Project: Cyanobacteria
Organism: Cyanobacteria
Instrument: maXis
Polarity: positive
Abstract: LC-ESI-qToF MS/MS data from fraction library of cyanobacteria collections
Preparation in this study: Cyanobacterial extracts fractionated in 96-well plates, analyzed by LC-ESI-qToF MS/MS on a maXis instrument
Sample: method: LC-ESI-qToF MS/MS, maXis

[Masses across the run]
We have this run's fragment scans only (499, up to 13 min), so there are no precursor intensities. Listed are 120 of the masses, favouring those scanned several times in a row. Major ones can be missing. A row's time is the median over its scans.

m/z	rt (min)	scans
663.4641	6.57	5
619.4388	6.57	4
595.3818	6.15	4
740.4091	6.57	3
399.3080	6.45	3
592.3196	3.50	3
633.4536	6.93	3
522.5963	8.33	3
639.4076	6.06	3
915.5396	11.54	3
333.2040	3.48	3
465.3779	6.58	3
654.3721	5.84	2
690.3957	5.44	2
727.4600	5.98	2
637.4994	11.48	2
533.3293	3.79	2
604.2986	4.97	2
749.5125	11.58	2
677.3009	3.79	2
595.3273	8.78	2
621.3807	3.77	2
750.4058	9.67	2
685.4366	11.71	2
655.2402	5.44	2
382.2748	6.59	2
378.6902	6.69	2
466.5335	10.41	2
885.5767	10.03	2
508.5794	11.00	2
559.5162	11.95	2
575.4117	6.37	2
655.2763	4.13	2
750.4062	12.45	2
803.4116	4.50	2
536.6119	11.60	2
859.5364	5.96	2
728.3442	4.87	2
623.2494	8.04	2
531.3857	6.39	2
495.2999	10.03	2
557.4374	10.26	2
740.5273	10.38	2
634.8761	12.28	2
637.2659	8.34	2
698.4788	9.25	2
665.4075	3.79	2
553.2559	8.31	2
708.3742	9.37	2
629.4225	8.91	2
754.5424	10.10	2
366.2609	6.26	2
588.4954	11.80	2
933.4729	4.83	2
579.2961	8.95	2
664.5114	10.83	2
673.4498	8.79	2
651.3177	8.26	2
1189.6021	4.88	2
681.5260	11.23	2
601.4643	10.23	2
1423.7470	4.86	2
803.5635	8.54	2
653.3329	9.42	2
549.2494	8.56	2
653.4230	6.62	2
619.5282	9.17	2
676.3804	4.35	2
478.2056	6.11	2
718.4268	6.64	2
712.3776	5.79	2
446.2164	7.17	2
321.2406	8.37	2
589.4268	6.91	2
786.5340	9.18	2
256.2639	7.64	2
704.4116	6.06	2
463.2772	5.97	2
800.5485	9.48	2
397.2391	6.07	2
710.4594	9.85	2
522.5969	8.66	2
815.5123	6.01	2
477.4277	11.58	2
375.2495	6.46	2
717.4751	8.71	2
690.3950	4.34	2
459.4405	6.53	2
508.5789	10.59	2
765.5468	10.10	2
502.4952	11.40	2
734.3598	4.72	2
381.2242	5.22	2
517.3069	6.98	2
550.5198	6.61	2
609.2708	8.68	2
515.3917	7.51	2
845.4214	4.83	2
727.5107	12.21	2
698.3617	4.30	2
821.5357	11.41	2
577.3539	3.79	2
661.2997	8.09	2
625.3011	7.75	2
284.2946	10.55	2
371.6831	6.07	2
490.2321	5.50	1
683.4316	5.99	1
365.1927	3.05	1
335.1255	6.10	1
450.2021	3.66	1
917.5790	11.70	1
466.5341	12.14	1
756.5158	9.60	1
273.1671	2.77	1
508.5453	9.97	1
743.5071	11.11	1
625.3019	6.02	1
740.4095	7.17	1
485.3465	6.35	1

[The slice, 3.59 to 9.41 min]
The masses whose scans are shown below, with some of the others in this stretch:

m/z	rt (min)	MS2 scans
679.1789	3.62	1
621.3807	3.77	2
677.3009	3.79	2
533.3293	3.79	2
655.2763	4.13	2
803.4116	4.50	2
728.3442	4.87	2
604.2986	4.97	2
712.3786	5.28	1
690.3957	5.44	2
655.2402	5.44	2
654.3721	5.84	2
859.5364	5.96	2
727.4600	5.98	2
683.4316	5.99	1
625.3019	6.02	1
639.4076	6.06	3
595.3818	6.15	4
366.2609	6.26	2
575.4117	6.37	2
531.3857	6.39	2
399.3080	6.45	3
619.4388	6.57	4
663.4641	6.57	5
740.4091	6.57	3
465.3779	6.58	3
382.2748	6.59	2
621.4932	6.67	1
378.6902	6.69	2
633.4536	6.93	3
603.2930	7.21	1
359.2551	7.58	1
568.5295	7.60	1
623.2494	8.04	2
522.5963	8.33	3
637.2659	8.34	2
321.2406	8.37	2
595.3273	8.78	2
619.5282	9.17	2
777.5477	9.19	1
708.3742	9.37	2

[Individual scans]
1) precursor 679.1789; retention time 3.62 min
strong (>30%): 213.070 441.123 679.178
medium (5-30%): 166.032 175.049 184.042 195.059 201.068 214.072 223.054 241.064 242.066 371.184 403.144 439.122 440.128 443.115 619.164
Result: Likely CC(C)C1NC(=O)CNC(=O)C2CSC(=N2)C(C(C)(C)O)OC(=O)C(C)(C)C(CCCC(C)(Cl)Cl)OC(=O)c2csc1n2 (C28H40Cl2N4O7S2, [M+H]+). Estimated probability 0.79.
Peak assignments:
166.032 = C8H8NOS+
175.049 = C9H7N2O2+
619.164 = C26H37Cl2N4O5S2+ loss of C2H4O2
679.178 = precursor
Candidates for C28H40Cl2N4O7S2 [M+H]+, with the chance of each:
0.79 CC(C)C1NC(=O)CNC(=O)C2CSC(=N2)C(C(C)(C)O)OC(=O)C(C)(C)C(CCCC(C)(Cl)Cl)OC(=O)c2csc1n2
0.21 something else

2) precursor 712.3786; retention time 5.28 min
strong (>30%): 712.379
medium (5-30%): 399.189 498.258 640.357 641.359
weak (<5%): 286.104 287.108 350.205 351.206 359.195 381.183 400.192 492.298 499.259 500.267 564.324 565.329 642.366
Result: C36H55N3NaO10+; most likely C36H55N3O10 as [M+Na]+. No structure assigned. Estimated probability 0.82.
Peak assignments:
641.359 = C35H54NaO9+ loss of CHN3O
712.379 = precursor

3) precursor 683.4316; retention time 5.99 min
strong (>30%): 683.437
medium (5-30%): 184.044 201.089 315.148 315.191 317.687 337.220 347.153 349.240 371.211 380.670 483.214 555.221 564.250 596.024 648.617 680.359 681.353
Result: Tentative composition C35H64NaO11+. Another ion of the same compound would help confirm this.

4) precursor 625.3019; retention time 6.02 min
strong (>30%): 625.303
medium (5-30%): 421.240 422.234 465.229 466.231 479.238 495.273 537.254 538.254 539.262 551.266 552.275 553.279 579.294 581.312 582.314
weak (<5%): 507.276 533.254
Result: C36H41N4O6+; most likely C36H40N4O6 as [M+H]+. No structure assigned. Estimated probability 0.89. Likely class: Tetrapyrroles and derivatives.
Peak assignments:
422.234 = C26H32NO4+
533.254 = C33H33N4O3+ loss of C3H8O3
537.254 = C32H33N4O4+ loss of C4H8O2
539.262 = C32H35N4O4+ loss of C4H6O2
551.266 = C33H35N4O4+ loss of C3H6O2
552.275 = C35H38NO5+ loss of CH3N3O
553.279 = C33H37N4O4+ loss of C3H4O2
579.294 = C35H39N4O4+ loss of CH2O2
581.312 = C35H41N4O4+ loss of CO2
625.303 = precursor

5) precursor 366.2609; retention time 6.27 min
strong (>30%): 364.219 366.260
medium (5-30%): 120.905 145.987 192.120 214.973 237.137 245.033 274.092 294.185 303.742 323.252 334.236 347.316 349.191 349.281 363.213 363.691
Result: Tentative composition C19H37NNaO4+. Another ion of the same compound would help confirm this.

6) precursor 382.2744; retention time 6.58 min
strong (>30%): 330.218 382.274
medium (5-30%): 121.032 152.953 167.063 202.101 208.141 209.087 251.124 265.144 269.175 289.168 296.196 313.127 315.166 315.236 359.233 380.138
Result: Tentative composition C20H41NNaO2S+. Another ion of the same compound would help confirm this.

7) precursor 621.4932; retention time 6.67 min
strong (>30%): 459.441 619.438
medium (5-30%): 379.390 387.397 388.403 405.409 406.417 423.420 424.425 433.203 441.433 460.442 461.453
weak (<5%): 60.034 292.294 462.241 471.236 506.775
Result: C34H69O9+; most likely C34H68O9 as [M+H]+. No structure assigned. Much of the strong signal is not assigned to this ion.

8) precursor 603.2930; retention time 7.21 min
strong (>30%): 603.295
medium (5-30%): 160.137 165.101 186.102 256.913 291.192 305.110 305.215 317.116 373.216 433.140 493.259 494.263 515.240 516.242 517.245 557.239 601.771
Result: Tentative composition C35H40N4NaO4+. Another ion of the same compound would help confirm this. Estimated probability 0.68.
Peak assignments:
305.110 = C22H13N2+
305.215 = C13H29N4O4+
557.239 = C34H34N2NaO4+ loss of CH6N2
603.295 = precursor

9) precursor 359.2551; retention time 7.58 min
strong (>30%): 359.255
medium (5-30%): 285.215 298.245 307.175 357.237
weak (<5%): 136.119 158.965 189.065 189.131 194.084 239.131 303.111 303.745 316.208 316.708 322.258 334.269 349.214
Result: Tentative composition C21H36NaO3+. Another ion of the same compound would help confirm this.

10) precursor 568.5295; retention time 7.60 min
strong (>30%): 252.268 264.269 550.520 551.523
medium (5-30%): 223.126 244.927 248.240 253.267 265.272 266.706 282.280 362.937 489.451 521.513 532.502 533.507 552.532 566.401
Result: Probably Cer 35:1;O3, C35H69NO4, as [M+H]+. Estimated probability 0.75.
Peak assignments:
248.240 = C17H30N+
252.268 = C17H34N+
264.269 = C18H34N+
282.280 = C18H36NO+
550.520 = C35H68NO3+ loss of H2O

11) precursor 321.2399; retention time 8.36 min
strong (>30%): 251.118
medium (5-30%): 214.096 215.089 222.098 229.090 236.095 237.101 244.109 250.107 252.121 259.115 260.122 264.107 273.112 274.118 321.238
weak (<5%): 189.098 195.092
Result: Tentative composition C20H33O3+. A better scan would help confirm this. Much of the strong signal is not assigned to this ion.

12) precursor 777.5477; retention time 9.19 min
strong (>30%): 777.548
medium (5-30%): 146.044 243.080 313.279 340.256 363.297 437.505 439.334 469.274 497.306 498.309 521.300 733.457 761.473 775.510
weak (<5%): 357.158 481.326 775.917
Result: Tentative composition C45H78O8P+. Another ion of the same compound would help confirm this.

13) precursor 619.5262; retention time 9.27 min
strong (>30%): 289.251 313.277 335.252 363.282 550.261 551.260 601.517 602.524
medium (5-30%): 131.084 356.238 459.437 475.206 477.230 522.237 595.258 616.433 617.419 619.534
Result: Tentative composition C39H71O5+. A better scan would help confirm this. Much of the strong signal is not assigned to this ion.

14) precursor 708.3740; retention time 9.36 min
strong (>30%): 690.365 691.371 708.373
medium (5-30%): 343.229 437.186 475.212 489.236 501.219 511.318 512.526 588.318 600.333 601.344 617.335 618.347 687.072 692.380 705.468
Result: Tentative composition C41H50N5O6+. A better scan would help confirm this. Estimated probability 0.79.
Peak assignments:
489.236 = C29H33N2O5+
690.365 = C41H48N5O5+ loss of H2O
708.373 = precursor

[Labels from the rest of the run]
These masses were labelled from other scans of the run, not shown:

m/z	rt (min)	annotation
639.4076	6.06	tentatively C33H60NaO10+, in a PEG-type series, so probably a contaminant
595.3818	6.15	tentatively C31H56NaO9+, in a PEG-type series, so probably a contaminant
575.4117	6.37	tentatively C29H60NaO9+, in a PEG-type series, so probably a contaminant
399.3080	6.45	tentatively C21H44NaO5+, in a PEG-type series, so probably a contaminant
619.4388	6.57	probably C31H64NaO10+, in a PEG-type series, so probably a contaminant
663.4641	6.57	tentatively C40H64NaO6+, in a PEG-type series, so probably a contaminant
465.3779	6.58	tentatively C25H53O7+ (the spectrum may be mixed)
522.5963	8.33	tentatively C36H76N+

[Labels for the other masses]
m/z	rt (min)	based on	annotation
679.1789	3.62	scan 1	likely CC(C)C1NC(=O)CNC(=O)C2CSC(=N2)C(C(C)(C)O)OC(=O)C(C)(C)C(CCCC(C)(Cl)Cl)OC(=O)c2csc1n2, C28H40Cl2N4O7S2 [M+H]+
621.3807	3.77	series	probably a PEG-type polymer or detergent, in a series 44.026 Da apart in neutral mass
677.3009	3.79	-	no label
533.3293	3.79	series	probably a PEG-type polymer or detergent, in a series 44.026 Da apart in neutral mass
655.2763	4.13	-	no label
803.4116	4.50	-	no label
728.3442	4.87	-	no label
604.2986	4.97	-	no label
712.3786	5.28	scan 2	probably C36H55N3O10 [M+Na]+
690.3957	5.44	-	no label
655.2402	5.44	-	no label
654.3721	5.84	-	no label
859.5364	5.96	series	probably a PEG-type polymer or detergent, in a series 44.026 Da apart in neutral mass
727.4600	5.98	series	probably a PEG-type polymer or detergent, in a series 44.026 Da apart in neutral mass
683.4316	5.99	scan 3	tentatively C35H64NaO11+, in a PEG-type series, so probably a contaminant
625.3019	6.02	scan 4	probably C36H40N4O6 [M+H]+
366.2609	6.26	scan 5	tentatively C19H37NNaO4+
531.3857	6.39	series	probably a PEG-type polymer or detergent, in a series 44.026 Da apart in neutral mass
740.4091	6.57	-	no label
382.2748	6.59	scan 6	tentatively C20H41NNaO2S+
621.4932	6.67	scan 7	probably C34H68O9 [M+H]+ (the spectrum may be mixed)
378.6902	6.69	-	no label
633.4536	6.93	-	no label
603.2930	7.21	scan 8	tentatively C35H40N4NaO4+
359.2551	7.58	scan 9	tentatively C21H36NaO3+
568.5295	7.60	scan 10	likely Cer 35:1;O3, C35H69NO4 [M+H]+
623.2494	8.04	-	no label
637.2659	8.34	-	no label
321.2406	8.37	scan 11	tentatively C20H33O3+ (the spectrum may be mixed)
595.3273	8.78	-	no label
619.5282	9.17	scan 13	tentatively C39H71O5+ (the spectrum may be mixed)
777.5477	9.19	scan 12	tentatively C45H78O8P+
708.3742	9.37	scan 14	tentatively C41H50N5O6+